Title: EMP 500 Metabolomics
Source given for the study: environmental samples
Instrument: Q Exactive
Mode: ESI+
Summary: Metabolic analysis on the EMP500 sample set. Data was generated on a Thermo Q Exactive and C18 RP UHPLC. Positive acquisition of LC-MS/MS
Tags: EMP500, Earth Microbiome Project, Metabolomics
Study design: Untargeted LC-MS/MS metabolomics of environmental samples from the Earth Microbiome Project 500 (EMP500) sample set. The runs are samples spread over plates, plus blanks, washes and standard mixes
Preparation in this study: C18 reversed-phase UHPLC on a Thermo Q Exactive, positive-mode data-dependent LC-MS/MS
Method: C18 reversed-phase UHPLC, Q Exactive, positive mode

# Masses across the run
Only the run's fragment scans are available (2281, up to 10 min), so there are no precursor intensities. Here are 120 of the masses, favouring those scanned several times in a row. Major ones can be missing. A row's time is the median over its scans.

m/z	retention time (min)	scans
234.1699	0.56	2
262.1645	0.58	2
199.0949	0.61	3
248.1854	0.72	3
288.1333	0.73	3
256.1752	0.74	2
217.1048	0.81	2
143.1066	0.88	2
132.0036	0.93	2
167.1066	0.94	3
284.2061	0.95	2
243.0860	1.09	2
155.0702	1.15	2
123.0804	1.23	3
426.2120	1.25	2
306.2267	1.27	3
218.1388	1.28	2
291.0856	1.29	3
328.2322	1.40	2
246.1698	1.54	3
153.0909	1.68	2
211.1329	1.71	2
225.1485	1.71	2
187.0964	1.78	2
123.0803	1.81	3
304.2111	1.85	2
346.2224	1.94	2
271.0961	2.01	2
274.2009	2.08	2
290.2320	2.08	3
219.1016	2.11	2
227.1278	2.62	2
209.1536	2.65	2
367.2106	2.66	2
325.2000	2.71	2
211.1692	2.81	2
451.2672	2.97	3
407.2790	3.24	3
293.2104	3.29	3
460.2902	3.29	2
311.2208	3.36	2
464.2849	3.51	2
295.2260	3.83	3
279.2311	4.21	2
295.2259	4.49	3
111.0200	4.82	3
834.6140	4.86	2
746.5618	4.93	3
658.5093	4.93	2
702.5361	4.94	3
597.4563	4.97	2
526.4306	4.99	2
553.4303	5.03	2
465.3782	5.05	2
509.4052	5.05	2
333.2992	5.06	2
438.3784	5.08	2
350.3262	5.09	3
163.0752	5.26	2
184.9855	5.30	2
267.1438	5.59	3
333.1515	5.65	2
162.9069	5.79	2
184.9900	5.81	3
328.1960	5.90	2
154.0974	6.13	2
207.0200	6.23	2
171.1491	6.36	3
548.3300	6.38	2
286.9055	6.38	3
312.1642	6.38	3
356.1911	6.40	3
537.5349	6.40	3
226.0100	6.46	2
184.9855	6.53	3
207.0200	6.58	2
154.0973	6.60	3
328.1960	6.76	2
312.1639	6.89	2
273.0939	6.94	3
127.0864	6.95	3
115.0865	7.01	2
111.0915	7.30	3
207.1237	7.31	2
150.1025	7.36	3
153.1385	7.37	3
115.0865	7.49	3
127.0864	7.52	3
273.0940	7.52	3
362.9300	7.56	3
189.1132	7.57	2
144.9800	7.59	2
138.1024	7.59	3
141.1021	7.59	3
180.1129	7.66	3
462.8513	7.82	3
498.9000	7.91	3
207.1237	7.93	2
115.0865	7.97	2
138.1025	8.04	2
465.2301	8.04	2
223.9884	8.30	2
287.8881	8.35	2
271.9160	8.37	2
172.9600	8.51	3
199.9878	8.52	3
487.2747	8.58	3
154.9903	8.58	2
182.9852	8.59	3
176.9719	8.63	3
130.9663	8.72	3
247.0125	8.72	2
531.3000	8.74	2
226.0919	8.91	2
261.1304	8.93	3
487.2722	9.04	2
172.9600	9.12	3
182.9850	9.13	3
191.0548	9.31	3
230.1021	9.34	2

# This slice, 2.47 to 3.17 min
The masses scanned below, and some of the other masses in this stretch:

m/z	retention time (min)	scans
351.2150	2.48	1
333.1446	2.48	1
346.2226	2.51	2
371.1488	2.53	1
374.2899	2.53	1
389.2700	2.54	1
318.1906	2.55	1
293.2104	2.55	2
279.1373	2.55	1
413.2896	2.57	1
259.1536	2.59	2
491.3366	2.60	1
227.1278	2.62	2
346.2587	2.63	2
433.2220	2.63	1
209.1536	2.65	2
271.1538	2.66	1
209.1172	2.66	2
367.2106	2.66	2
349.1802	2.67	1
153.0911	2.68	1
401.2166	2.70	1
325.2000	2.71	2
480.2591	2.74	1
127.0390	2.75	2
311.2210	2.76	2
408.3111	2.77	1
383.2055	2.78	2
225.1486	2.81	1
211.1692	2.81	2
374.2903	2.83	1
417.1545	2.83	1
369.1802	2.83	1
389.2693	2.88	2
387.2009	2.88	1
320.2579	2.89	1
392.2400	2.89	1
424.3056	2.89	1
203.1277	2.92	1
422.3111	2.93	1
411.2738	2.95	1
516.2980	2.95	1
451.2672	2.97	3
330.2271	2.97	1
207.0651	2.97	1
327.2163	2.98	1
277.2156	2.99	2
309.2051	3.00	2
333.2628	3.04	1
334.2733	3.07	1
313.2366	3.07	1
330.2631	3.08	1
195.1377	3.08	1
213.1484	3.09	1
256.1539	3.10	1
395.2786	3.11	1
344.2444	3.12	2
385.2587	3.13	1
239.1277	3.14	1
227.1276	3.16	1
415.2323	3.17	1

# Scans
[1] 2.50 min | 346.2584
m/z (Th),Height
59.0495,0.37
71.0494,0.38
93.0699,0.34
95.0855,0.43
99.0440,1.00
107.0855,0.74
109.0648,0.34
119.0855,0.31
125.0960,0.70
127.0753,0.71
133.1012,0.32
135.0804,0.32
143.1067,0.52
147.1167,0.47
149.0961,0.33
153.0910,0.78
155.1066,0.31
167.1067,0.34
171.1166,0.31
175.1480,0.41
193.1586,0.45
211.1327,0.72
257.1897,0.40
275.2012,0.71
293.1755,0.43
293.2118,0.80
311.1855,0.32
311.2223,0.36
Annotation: Ion formula probably C18H36NO5+.
Annotated peaks: 311.2223: C18H31O4+ (loss of H2O + NH3); 293.2118: C18H29O3+ (loss of 2 H2O + NH3); 275.2012: C18H27O2+; 257.1897: C18H25O+; 175.1480: C13H19+; 171.1166: C13H15+; 167.1067: C10H15O2+; 155.1066: C9H15O2+; 153.0910: C9H13O2+; 149.0961: C10H13O+; 147.1167: C11H15+; 143.1067: C8H15O2+; 135.0804: C9H11O+; 133.1012: C10H13+; 127.0753: C7H11O2+; 125.0960: C8H13O+; 119.0855: C9H11+; 109.0648: C7H9O+; 107.0855: C8H11+; 99.0440: C5H7O2+; 95.0855: C7H11+; 93.0699: C7H9+; 71.0494: C4H7O+; 59.0495: C3H7O+

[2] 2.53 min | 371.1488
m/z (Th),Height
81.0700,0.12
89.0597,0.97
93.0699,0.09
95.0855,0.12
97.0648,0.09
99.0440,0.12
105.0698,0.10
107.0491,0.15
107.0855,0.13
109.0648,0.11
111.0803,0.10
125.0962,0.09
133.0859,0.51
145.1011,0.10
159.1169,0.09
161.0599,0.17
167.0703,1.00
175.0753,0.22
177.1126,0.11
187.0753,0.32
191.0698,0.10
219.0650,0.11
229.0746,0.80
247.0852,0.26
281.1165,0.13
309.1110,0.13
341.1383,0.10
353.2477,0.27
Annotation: Ion C21H23O6+, likely [M+H]+ of C21H22O6; structure open.
Annotated peaks: 341.1383: C20H21O5+ (loss of CH2O); 309.1110: C19H17O4+ (loss of C2H6O2); 281.1165: C18H17O3+ (loss of C3H6O3); 219.0650: C12H11O4+; 191.0698: C11H11O3+; 187.0753: C12H11O2+; 175.0753: C11H11O2+; 167.0703: C9H11O3+; 161.0599: C10H9O2+; 159.1169: C12H15+; 145.1011: C11H13+; 125.0962: C8H13O+; 111.0803: C7H11O+; 109.0648: C7H9O+; 107.0855: C8H11+; 107.0491: C7H7O+; 105.0698: C8H9+; 99.0440: C5H7O2+; 97.0648: C6H9O+; 95.0855: C7H11+; 93.0699: C7H9+; 81.0700: C6H9+

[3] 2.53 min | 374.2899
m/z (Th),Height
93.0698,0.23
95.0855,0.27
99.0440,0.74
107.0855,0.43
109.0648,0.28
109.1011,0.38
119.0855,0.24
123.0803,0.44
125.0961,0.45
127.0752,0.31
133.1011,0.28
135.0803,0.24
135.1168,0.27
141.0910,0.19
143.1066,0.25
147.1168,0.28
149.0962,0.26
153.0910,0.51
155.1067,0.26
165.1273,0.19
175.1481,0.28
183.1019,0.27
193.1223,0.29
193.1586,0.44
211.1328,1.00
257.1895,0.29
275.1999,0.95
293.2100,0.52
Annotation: Ion formula probably C20H40NO5+. A better scan would help confirm this.
Annotated peaks: 293.2100: C18H29O3+; 275.1999: C18H27O2+; 257.1895: C18H25O+; 193.1586: C13H21O+; 193.1223: C12H17O2+; 183.1019: C10H15O3+; 175.1481: C13H19+; 165.1273: C11H17O+; 155.1067: C9H15O2+; 153.0910: C9H13O2+; 149.0962: C10H13O+; 147.1168: C11H15+; 143.1066: C8H15O2+; 141.0910: C8H13O2+; 135.1168: C10H15+; 135.0803: C9H11O+; 133.1011: C10H13+; 127.0752: C7H11O2+; 125.0961: C8H13O+; 123.0803: C8H11O+; 119.0855: C9H11+; 109.1011: C8H13+; 109.0648: C7H9O+; 107.0855: C8H11+; 99.0440: C5H7O2+; 95.0855: C7H11+; 93.0698: C7H9+

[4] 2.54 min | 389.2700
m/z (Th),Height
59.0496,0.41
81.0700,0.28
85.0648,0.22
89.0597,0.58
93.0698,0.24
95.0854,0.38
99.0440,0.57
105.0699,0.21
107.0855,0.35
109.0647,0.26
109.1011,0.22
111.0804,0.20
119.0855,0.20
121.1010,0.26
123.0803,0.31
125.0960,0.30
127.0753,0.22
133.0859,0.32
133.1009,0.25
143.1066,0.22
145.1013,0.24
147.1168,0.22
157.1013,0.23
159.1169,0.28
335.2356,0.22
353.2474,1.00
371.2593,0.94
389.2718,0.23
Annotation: Ion formula probably C24H37O4+.
Annotated peaks: 389.2718: precursor; 371.2593: C24H35O3+ (loss of H2O); 353.2474: C24H33O2+ (loss of 2 H2O); 335.2356: C24H31O+ (loss of 3 H2O); 159.1169: C12H15+; 157.1013: C12H13+; 147.1168: C11H15+; 145.1013: C11H13+; 143.1066: C8H15O2+; 133.1009: C10H13+; 127.0753: C7H11O2+; 125.0960: C8H13O+; 123.0803: C8H11O+; 121.1010: C9H13+; 119.0855: C9H11+; 111.0804: C7H11O+; 109.1011: C8H13+; 109.0647: C7H9O+; 107.0855: C8H11+; 105.0699: C8H9+; 99.0440: C5H7O2+; 95.0854: C7H11+; 93.0698: C7H9+; 85.0648: C5H9O+; 81.0700: C6H9+; 59.0496: C3H7O+

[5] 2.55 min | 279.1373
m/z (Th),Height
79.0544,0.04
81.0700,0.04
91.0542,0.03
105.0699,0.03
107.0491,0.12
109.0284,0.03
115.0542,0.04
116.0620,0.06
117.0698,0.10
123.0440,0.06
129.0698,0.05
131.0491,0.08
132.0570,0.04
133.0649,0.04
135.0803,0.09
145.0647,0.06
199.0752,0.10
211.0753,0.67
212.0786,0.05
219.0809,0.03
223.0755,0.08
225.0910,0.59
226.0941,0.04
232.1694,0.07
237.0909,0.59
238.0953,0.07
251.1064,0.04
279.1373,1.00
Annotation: [M+H]+ of C19H18O2; a weak lead is Oc1ccc2cc1Oc1ccc(cc1)CCC=CC=CC2 or something close to it.
Annotated peaks: 279.1373: precursor; 251.1064: C17H15O2+ (loss of C2H4); 237.0909: C16H13O2+ (loss of C3H6); 225.0910: C15H13O2+ (loss of C4H6); 223.0755: C15H11O2+ (loss of C4H8); 211.0753: C14H11O2+ (loss of C5H8); 199.0752: C13H11O2+ (loss of C6H8); 145.0647: C10H9O+; 135.0803: C9H11O+; 133.0649: C9H9O+; 131.0491: C9H7O+; 129.0698: C10H9+; 123.0440: C7H7O2+; 117.0698: C9H9+; 115.0542: C9H7+; 109.0284: C6H5O2+; 107.0491: C7H7O+; 105.0699: C8H9+; 91.0542: C7H7+; 81.0700: C6H9+; 79.0544: C6H7+
Structure candidates for C19H18O2 [M+H]+, most likely first: 0.41 Oc1ccc2cc1Oc1ccc(cc1)CCC=CC=CC2; 0.03 Oc1ccc2cc1-c1cc(ccc1O)CCC=CC=CC2; 0.56 not listed

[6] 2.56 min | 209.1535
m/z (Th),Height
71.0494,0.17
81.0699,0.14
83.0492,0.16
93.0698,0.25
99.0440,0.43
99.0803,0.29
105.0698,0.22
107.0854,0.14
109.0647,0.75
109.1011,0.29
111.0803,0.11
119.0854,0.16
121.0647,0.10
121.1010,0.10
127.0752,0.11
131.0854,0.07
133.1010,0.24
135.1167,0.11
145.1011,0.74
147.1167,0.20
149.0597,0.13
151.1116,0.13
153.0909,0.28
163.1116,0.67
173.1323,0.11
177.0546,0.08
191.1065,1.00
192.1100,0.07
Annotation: Ion C13H21O2+, likely [M+H]+ of C13H20O2; structure open.
Annotated peaks: 173.1323: C13H17+ (loss of 2 H2O); 163.1116: C11H15O+ (loss of C2H6O); 153.0909: C9H13O2+ (loss of C4H8); 151.1116: C10H15O+ (loss of C3H6O); 147.1167: C11H15+ (loss of C2H6O2); 145.1011: C11H13+; 135.1167: C10H15+ (loss of C3H6O2); 133.1010: C10H13+ (loss of C3H8O2); 131.0854: C10H11+; 127.0752: C7H11O2+ (loss of C6H10); 121.1010: C9H13+ (loss of C4H8O2); 121.0647: C8H9O+ (loss of C5H12O); 119.0854: C9H11+ (loss of C4H10O2); 111.0803: C7H11O+ (loss of C6H10O); 109.1011: C8H13+; 109.0647: C7H9O+; 107.0854: C8H11+; 105.0698: C8H9+; 99.0803: C6H11O+; 99.0440: C5H7O2+; 93.0698: C7H9+; 83.0492: C5H7O+; 81.0699: C6H9+; 71.0494: C4H7O+

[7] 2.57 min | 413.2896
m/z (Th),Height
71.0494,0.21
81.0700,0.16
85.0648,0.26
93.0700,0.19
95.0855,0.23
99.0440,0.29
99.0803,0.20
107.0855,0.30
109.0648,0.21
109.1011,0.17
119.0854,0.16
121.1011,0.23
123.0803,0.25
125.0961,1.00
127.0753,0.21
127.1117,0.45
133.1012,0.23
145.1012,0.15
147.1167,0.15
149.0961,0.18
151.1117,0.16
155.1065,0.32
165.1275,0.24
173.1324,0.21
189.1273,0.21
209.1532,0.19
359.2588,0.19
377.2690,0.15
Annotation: Ion formula probably C23H41O6+.
Annotated peaks: 377.2690: C23H37O4+ (loss of 2 H2O); 359.2588: C23H35O3+ (loss of 3 H2O); 209.1532: C13H21O2+; 189.1273: C13H17O+; 173.1324: C13H17+; 165.1275: C11H17O+; 155.1065: C9H15O2+; 151.1117: C10H15O+; 149.0961: C10H13O+; 147.1167: C11H15+; 145.1012: C11H13+; 133.1012: C10H13+; 127.1117: C8H15O+; 127.0753: C7H11O2+; 125.0961: C8H13O+; 123.0803: C8H11O+; 121.1011: C9H13+; 119.0854: C9H11+; 109.1011: C8H13+; 109.0648: C7H9O+; 107.0855: C8H11+; 99.0803: C6H11O+; 99.0440: C5H7O2+; 95.0855: C7H11+; 93.0700: C7H9+; 85.0648: C5H9O+; 81.0700: C6H9+; 71.0494: C4H7O+

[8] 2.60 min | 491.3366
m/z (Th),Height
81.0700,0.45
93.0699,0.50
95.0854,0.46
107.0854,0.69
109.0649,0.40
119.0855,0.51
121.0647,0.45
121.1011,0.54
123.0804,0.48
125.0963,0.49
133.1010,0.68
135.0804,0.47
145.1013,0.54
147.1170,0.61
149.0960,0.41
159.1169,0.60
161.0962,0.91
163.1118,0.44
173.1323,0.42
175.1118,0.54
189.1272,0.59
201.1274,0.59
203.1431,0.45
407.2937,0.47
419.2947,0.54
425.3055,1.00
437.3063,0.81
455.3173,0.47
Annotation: Ion formula C29H47O6+; adduct and structure open.
Annotated peaks: 455.3173: C29H43O4+ (loss of 2 H2O); 437.3063: C29H41O3+ (loss of 3 H2O); 425.3055: C28H41O3+; 419.2947: C29H39O2+; 407.2937: C28H39O2+; 203.1431: C14H19O+; 201.1274: C14H17O+; 189.1272: C13H17O+; 175.1118: C12H15O+; 173.1323: C13H17+; 163.1118: C11H15O+; 161.0962: C11H13O+; 159.1169: C12H15+; 149.0960: C10H13O+; 147.1170: C11H15+; 145.1013: C11H13+; 135.0804: C9H11O+; 133.1010: C10H13+; 125.0963: C8H13O+; 123.0804: C8H11O+; 121.1011: C9H13+; 121.0647: C8H9O+; 119.0855: C9H11+; 109.0649: C7H9O+; 107.0854: C8H11+; 95.0854: C7H11+; 93.0699: C7H9+; 81.0700: C6H9+

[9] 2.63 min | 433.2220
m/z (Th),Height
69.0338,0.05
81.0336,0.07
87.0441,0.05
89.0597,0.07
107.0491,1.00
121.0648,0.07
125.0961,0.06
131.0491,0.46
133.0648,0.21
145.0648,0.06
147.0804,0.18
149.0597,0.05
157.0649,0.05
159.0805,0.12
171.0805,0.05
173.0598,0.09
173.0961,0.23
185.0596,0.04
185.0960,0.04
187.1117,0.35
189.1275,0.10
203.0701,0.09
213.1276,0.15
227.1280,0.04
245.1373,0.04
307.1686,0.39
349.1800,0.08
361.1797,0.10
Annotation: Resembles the [M+H]+ spectrum of 2-[1,7-bis(4-hydroxyphenyl)heptan-3-yloxy]-6-(hydroxymethyl)oxane-3,4,5-triol (OCC1OC(OC(CCCCc2ccc(O)cc2)CCc2ccc(O)cc2)C(O)C(O)C1O, m/z 463.2326); the precursor differs by -CH2O. Likely C24H32O7, observed as [M+H]+. The formula is firmer than the structure.
Annotated peaks: 349.1800: C23H25O3+; 307.1686: C21H23O2+; 213.1276: C15H17O+; 203.0701: C12H11O3+; 189.1275: C13H17O+; 187.1117: C13H15O+; 185.0960: C13H13O+; 185.0596: C12H9O2+; 173.0961: C12H13O+; 173.0598: C11H9O2+; 171.0805: C12H11O+; 159.0805: C11H11O+; 157.0649: C11H9O+; 149.0597: C9H9O2+; 147.0804: C10H11O+; 145.0648: C10H9O+; 133.0648: C9H9O+; 131.0491: C9H7O+; 121.0648: C8H9O+; 107.0491: C7H7O+

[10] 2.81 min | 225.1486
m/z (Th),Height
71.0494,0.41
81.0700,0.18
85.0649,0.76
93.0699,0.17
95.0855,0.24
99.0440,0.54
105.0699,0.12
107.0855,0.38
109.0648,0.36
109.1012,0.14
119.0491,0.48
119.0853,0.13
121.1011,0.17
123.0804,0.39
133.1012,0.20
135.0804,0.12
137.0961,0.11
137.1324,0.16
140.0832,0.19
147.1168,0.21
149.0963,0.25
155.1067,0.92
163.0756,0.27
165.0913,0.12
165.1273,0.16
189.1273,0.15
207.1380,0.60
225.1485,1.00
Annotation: Ion formula C13H21O3+; adduct and structure open.
Annotated peaks: 225.1485: precursor; 207.1380: C13H19O2+ (loss of H2O); 189.1273: C13H17O+ (loss of 2 H2O); 165.1273: C11H17O+ (loss of C2H4O2); 165.0913: C10H13O2+ (loss of C3H8O); 163.0756: C10H11O2+; 155.1067: C9H15O2+ (loss of C4H6O); 149.0963: C10H13O+ (loss of C3H8O2); 147.1168: C11H15+ (loss of C2H6O3); 137.1324: C10H17+ (loss of C3H4O3); 137.0961: C9H13O+ (loss of C4H8O2); 135.0804: C9H11O+ (loss of C4H10O2); 133.1012: C10H13+ (loss of C3H8O3); 123.0804: C8H11O+; 121.1011: C9H13+; 119.0853: C9H11+; 119.0491: C8H7O+; 109.1012: C8H13+; 109.0648: C7H9O+; 107.0855: C8H11+; 105.0699: C8H9+; 99.0440: C5H7O2+; 95.0855: C7H11+; 93.0699: C7H9+; 85.0649: C5H9O+; 81.0700: C6H9+; 71.0494: C4H7O+

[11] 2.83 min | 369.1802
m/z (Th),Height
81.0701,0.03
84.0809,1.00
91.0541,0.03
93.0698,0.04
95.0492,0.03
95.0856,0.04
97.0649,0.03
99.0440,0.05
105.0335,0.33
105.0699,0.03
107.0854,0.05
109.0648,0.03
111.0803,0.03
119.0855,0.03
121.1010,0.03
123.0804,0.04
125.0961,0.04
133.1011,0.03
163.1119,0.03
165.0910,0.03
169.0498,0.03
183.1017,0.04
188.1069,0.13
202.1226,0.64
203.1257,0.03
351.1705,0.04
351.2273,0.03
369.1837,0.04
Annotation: Ion C21H25N2O4+, likely [M+H]+ of C21H24N2O4; structure open.
Annotated peaks: 369.1837: precursor; 351.1705: C21H23N2O3+ (loss of H2O); 202.1226: C13H16NO+; 188.1069: C12H14NO+; 125.0961: C8H13O+; 107.0854: C8H11+; 105.0335: C7H5O+; 99.0440: C5H7O2+; 95.0856: C7H11+; 84.0809: C5H10N+
Structure candidates for C21H24N2O4 [M+H]+, most likely first: 0.13 O=C(Cc1ccccc1)NCCCCC(NC(=O)c1ccccc1)C(=O)O (in silico); 0.06 phenacyl 2-amino-6-benzamidohexanoate, NC(CCCCNC(=O)c1ccccc1)C(=O)OCC(=O)c1ccccc1; 0.81 not listed

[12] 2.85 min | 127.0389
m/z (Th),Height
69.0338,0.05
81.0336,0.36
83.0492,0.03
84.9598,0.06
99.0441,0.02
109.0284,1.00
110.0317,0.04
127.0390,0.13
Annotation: Ion formula C6H7O3+; adduct and structure open.
Annotated peaks: 127.0390: precursor; 109.0284: C6H5O2+ (loss of H2O); 81.0336: C5H5O+ (loss of CH2O2); 69.0338: C4H5O+ (loss of C2H2O2)

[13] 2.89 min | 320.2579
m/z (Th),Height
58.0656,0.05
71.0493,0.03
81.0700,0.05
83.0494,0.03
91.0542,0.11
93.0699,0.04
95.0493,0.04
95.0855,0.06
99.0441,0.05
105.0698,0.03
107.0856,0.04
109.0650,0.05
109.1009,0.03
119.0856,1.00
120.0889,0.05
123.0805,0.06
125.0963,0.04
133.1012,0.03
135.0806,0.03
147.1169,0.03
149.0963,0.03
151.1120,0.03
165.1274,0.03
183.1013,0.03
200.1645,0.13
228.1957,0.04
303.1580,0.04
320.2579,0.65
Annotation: Ion formula C20H34NO2+; adduct and structure open.
Annotated peaks: 320.2579: precursor; 200.1645: C11H22NO2+; 125.0963: C8H13O+; 123.0805: C8H11O+; 119.0856: C9H11+; 109.0650: C7H9O+; 99.0441: C5H7O2+; 95.0855: C7H11+; 95.0493: C6H7O+; 93.0699: C7H9+; 91.0542: C7H7+; 81.0700: C6H9+; 58.0656: C3H8N+
Structure candidates for C20H34NO2 [M]+, most likely first: 0.11 CCc1ccc(C[N+](C)(C)CCCCCCCCC(=O)O)cc1 (in silico); 0.89 not listed

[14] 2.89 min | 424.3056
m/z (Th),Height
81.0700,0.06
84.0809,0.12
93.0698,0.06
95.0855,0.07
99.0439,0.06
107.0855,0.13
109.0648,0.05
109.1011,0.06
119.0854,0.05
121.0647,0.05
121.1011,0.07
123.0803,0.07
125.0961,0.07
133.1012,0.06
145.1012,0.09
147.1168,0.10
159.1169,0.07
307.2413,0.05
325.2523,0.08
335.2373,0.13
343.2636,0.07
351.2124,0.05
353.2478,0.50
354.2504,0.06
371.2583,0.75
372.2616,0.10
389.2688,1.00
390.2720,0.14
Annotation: Ion C24H42NO5+, likely [M+NH4]+ of C24H38O5; structure open.
Annotated peaks: 389.2688: C24H37O4+ (loss of H2O + NH3); 371.2583: C24H35O3+ (loss of 2 H2O + NH3); 353.2478: C24H33O2+; 343.2636: C23H35O2+; 335.2373: C24H31O+; 325.2523: C23H33O+; 307.2413: C23H31+; 159.1169: C12H15+; 147.1168: C11H15+; 145.1012: C11H13+; 133.1012: C10H13+; 125.0961: C8H13O+; 123.0803: C8H11O+; 121.1011: C9H13+; 121.0647: C8H9O+; 119.0854: C9H11+; 109.1011: C8H13+; 109.0648: C7H9O+; 107.0855: C8H11+; 99.0439: C5H7O2+; 95.0855: C7H11+; 93.0698: C7H9+; 81.0700: C6H9+
Structure candidates for C24H38O5 [M+NH4]+, most likely first: 0.08 3alpha,12beta-Dihydroxy-11-oxo-5beta-cholan-24-oic Acid, CC(CCC(=O)O)C1CCC2C3CCC4CC(O)CCC4(C)C3C(=O)C(O)C12C; 0.06 3alpha,9alpha-Dihydroxy-11-oxo-5beta-cholan-24-oic Acid, CC(CCC(=O)O)C1CCC2C3CCC4CC(O)CCC4(C)C3(O)C(=O)CC12C; 0.05 CC(CCC(=O)O)C1CCC2C(CC=O)C(C3(C)CCC(O)CC3=O)CCC12C; 0.03 CC(CCC(=O)O)C1CCC2C3OC(=O)CC4CC(O)CCC4(C)C3CCC12C; 0.78 not listed

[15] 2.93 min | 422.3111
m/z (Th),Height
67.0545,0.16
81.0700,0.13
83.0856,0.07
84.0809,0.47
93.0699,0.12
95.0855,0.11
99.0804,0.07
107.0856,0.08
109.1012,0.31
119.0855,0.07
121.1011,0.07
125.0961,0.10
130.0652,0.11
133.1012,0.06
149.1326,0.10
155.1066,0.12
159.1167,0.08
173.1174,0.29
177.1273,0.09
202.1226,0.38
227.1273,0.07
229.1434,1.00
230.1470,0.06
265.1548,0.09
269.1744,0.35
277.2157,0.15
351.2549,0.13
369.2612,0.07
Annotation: Ion formula C21H44NO7+; adduct and structure open.
Annotated peaks: 277.2157: C18H29O2+; 229.1434: C12H21O4+; 227.1273: C12H19O4+; 202.1226: C13H16NO+; 177.1273: C12H17O+; 173.1174: C9H17O3+; 159.1167: C12H15+; 155.1066: C9H15O2+; 149.1326: C11H17+; 133.1012: C10H13+; 125.0961: C8H13O+; 121.1011: C9H13+; 119.0855: C9H11+; 109.1012: C8H13+; 107.0856: C8H11+; 99.0804: C6H11O+; 95.0855: C7H11+; 93.0699: C7H9+; 83.0856: C6H11+; 81.0700: C6H9+; 67.0545: C5H7+

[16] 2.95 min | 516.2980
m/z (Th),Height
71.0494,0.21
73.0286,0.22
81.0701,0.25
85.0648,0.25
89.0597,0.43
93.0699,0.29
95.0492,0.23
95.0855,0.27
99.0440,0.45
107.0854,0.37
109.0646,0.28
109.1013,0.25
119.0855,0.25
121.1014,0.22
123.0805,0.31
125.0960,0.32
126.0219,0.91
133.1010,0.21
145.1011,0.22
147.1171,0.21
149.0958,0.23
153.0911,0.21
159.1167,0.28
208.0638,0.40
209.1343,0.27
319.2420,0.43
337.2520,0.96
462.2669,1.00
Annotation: Ion C26H46NO7S+, likely [M+H]+ of C26H45NO7S; structure open. Class: Steroids and steroid derivatives.
Annotated peaks: 462.2669: C26H40NO4S+ (loss of 3 H2O); 337.2520: C24H33O+; 319.2420: C24H31+; 208.0638: C7H14NO4S+; 159.1167: C12H15+; 153.0911: C9H13O2+; 149.0958: C10H13O+; 147.1171: C11H15+; 145.1011: C11H13+; 133.1010: C10H13+; 126.0219: C2H8NO3S+; 125.0960: C8H13O+; 123.0805: C8H11O+; 121.1014: C9H13+; 119.0855: C9H11+; 109.1013: C8H13+; 109.0646: C7H9O+; 107.0854: C8H11+; 99.0440: C5H7O2+; 95.0855: C7H11+; 95.0492: C6H7O+; 93.0699: C7H9+; 85.0648: C5H9O+; 81.0701: C6H9+; 73.0286: C3H5O2+; 71.0494: C4H7O+
Structure candidates for C26H45NO7S [M+H]+, most likely first: 0.07 CC(CCC(=O)NCCS(=O)(=O)O)C1CCC2C3(O)CCC4CC(O)CCC4(C)C3CC(O)C12C; 0.06 Taurocholic acid, CC(CCC(=O)NCCS(=O)(=O)O)C1CCC2C3C(O)CC4CC(O)CCC4(C)C3CC(O)C12C; 0.05 taurohyocholic acid, CC(CCC(=O)NCCS(=O)(=O)O)C1CCC2C3C(O)C(O)C4CC(O)CCC4(C)C3CCC12C; 0.82 not listed

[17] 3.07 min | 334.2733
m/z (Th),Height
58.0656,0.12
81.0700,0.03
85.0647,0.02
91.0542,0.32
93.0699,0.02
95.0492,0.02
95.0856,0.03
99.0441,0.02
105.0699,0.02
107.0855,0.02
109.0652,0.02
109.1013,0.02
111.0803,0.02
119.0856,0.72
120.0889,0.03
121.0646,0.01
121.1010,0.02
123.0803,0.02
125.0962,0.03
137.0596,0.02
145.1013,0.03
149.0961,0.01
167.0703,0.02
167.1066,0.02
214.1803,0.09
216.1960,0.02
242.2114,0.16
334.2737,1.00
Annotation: Ion formula C21H36NO2+; adduct and structure open.
Annotated peaks: 334.2737: precursor; 242.2114: C14H28NO2+ (loss of C7H8); 214.1803: C12H24NO2+; 119.0856: C9H11+; 95.0856: C7H11+; 91.0542: C7H7+; 58.0656: C3H8N+

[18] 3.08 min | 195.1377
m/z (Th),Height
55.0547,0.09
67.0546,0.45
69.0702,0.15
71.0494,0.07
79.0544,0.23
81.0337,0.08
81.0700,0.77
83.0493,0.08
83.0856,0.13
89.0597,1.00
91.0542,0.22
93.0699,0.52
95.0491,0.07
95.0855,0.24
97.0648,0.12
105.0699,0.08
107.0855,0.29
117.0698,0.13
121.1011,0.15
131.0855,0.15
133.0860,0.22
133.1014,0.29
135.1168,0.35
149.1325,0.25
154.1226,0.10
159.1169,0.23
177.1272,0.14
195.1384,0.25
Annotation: Ion formula C12H19O2+; adduct and structure open.
Annotated peaks: 195.1384: precursor; 177.1272: C12H17O+ (loss of H2O); 159.1169: C12H15+ (loss of 2 H2O); 149.1325: C11H17+ (loss of CH2O2); 135.1168: C10H15+ (loss of C2H4O2); 133.1014: C10H13+ (loss of C2H6O2); 131.0855: C10H11+; 121.1011: C9H13+ (loss of C3H6O2); 117.0698: C9H9+; 107.0855: C8H11+ (loss of C4H8O2); 105.0699: C8H9+ (loss of C4H10O2); 97.0648: C6H9O+ (loss of C6H10O); 95.0855: C7H11+; 95.0491: C6H7O+; 93.0699: C7H9+; 91.0542: C7H7+; 83.0856: C6H11+; 83.0493: C5H7O+; 81.0700: C6H9+; 81.0337: C5H5O+; 79.0544: C6H7+; 71.0494: C4H7O+; 69.0702: C5H9+; 67.0546: C5H7+; 55.0547: C4H7+

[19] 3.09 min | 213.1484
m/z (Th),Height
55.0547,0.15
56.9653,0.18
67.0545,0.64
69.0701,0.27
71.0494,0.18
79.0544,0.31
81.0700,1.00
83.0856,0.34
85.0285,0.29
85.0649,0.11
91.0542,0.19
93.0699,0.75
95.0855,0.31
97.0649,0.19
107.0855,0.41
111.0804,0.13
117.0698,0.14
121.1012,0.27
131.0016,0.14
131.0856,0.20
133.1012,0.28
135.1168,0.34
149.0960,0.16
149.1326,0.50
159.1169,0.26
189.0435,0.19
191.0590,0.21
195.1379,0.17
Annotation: Ion formula C12H21O3+; adduct and structure open.
Annotated peaks: 195.1379: C12H19O2+ (loss of H2O); 159.1169: C12H15+ (loss of 3 H2O); 149.1326: C11H17+ (loss of CH2O2 + H2O); 149.0960: C10H13O+; 135.1168: C10H15+ (loss of C2H6O3); 133.1012: C10H13+; 131.0856: C10H11+; 121.1012: C9H13+ (loss of C3H8O3); 117.0698: C9H9+; 111.0804: C7H11O+; 107.0855: C8H11+; 97.0649: C6H9O+; 95.0855: C7H11+; 93.0699: C7H9+; 91.0542: C7H7+; 85.0649: C5H9O+; 85.0285: C4H5O2+; 83.0856: C6H11+; 81.0700: C6H9+; 79.0544: C6H7+; 71.0494: C4H7O+; 69.0701: C5H9+; 67.0545: C5H7+; 55.0547: C4H7+

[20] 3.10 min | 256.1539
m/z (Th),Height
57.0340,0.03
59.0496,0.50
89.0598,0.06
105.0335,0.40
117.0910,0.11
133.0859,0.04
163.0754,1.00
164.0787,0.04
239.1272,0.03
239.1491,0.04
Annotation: Ion formula C13H22NO4+; adduct and structure open. Class: Benzene and substituted derivatives.
Annotated peaks: 163.0754: C10H11O2+; 133.0859: C6H13O3+; 117.0910: C6H13O2+; 105.0335: C7H5O+; 89.0598: C4H9O2+; 59.0496: C3H7O+

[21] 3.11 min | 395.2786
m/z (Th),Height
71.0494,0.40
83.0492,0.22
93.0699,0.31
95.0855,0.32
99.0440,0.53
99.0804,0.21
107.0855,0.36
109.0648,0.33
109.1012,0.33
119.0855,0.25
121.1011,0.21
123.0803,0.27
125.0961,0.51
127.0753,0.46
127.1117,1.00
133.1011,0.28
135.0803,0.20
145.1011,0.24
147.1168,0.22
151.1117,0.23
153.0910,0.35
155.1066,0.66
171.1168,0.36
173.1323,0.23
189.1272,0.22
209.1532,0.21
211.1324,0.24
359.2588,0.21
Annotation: Ion formula C23H39O5+; adduct and structure open.
Annotated peaks: 359.2588: C23H35O3+ (loss of 2 H2O); 211.1324: C12H19O3+; 209.1532: C13H21O2+; 189.1272: C13H17O+; 173.1323: C13H17+; 171.1168: C13H15+; 155.1066: C9H15O2+; 153.0910: C9H13O2+; 151.1117: C10H15O+; 147.1168: C11H15+; 145.1011: C11H13+; 135.0803: C9H11O+; 133.1011: C10H13+; 127.1117: C8H15O+; 127.0753: C7H11O2+; 125.0961: C8H13O+; 123.0803: C8H11O+; 121.1011: C9H13+; 119.0855: C9H11+; 109.1012: C8H13+; 109.0648: C7H9O+; 107.0855: C8H11+; 99.0804: C6H11O+; 99.0440: C5H7O2+; 95.0855: C7H11+; 93.0699: C7H9+; 83.0492: C5H7O+; 71.0494: C4H7O+

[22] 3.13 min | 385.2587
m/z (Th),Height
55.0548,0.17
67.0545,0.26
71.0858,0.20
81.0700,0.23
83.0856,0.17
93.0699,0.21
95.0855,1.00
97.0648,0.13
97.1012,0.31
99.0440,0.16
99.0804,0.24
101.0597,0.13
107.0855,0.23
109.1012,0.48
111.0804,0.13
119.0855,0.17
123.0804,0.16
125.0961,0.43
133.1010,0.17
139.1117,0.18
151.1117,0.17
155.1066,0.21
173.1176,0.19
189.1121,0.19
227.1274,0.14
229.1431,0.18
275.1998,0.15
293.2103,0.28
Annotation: Ion formula probably C21H37O6+.
Annotated peaks: 293.2103: C18H29O3+ (loss of C3H8O3); 275.1998: C18H27O2+; 229.1431: C12H21O4+; 227.1274: C12H19O4+; 189.1121: C9H17O4+; 173.1176: C9H17O3+; 155.1066: C9H15O2+; 151.1117: C10H15O+; 139.1117: C9H15O+; 133.1010: C10H13+; 125.0961: C8H13O+; 123.0804: C8H11O+; 119.0855: C9H11+; 111.0804: C7H11O+; 109.1012: C8H13+; 107.0855: C8H11+; 101.0597: C5H9O2+; 99.0804: C6H11O+; 99.0440: C5H7O2+; 97.1012: C7H13+; 97.0648: C6H9O+; 95.0855: C7H11+; 93.0699: C7H9+; 83.0856: C6H11+; 81.0700: C6H9+; 71.0858: C5H11+; 67.0545: C5H7+; 55.0548: C4H7+

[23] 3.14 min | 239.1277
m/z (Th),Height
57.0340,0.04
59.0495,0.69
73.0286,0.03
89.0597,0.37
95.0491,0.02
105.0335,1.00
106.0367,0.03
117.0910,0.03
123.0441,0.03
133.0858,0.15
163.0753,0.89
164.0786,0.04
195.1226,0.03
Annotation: Ion C13H19O4+, likely [M+H]+ of C13H18O4; structure open.
Annotated peaks: 163.0753: C10H11O2+ (loss of C3H8O2); 133.0858: C6H13O3+; 105.0335: C7H5O+; 89.0597: C4H9O2+; 59.0495: C3H7O+; 57.0340: C3H5O+
Structure candidates for C13H18O4 [M+H]+, most likely first: 0.14 2-[2-(2-methoxyethoxy)ethoxy]-1-phenylethanone, COCCOCCOCC(=O)c1ccccc1; 0.09 1-(2-hydroxypropoxy)propan-2-yl benzoate, CC(O)COCC(C)OC(=O)c1ccccc1; 0.77 not listed

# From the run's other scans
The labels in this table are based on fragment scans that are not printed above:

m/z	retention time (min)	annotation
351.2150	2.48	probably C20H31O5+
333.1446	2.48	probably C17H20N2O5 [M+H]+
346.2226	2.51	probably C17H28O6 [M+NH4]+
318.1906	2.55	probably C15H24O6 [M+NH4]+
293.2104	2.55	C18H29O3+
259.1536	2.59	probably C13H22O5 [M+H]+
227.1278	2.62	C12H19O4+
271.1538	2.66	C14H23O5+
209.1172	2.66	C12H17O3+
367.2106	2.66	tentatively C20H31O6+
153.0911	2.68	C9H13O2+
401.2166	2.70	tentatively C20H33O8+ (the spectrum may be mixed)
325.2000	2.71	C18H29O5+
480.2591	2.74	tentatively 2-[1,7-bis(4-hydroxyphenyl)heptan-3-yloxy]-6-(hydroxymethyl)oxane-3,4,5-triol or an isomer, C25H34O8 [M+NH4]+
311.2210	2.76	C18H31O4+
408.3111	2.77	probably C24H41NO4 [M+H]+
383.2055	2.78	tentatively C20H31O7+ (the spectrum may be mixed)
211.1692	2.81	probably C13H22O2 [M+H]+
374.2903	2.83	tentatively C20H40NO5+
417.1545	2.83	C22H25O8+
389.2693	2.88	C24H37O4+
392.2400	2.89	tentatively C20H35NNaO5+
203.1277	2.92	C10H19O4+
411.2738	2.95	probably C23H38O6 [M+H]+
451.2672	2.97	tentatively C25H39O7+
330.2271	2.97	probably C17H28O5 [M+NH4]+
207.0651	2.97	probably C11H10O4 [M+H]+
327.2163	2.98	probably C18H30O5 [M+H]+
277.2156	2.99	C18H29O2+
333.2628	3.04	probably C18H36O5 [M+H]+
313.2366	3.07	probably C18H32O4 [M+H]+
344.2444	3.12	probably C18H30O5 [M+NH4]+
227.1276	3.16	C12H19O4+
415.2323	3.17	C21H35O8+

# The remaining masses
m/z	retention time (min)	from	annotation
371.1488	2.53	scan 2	probably C21H22O6 [M+H]+
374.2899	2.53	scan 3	tentatively C20H40NO5+
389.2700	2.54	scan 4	tentatively C24H37O4+
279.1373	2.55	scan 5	tentatively Oc1ccc2cc1Oc1ccc(cc1)CCC=CC=CC2 or an isomer, C19H18O2 [M+H]+
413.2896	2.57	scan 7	tentatively C23H41O6+
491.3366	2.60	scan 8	C29H47O6+
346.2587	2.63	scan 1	tentatively C18H36NO5+
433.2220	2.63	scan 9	probably C24H32O7 [M+H]+
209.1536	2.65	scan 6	probably C13H20O2 [M+H]+
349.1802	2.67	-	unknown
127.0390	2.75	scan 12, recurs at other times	C6H7O3+ (perhaps background, or a peak's tail)
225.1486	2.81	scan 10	C13H21O3+
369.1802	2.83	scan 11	probably C21H24N2O4 [M+H]+
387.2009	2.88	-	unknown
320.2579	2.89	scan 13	C20H34NO2+
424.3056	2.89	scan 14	probably C24H38O5 [M+NH4]+
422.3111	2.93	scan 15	C21H44NO7+
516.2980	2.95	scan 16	probably C26H45NO7S [M+H]+
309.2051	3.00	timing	probably [M+H-H2O]+ of the molecule that gives 327.2163 (C18H30O5)
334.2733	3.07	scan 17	C21H36NO2+
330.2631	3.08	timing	probably [M+NH4]+ of the molecule that gives 313.2366 (C18H32O4)
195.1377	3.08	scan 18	C12H19O2+
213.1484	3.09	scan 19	C12H21O3+
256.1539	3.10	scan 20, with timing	probably [M+NH4]+ of the molecule that gives 239.1277 (C13H18O4)
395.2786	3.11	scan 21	C23H39O5+
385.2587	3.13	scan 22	tentatively C21H37O6+
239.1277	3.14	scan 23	probably C13H18O4 [M+H]+

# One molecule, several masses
- At 2.98 min, 2 masses probably come from one molecule, C18H30O5: 327.2163 [M+H]+ and 309.2051 [M+H-H2O]+.
- At 3.07 min, 2 masses probably come from one molecule, C18H32O4: 313.2366 [M+H]+ and 330.2631 [M+NH4]+.
- At 3.14 min, 2 masses probably come from one molecule, C13H18O4: 239.1277 [M+H]+ and 256.1539 [M+NH4]+.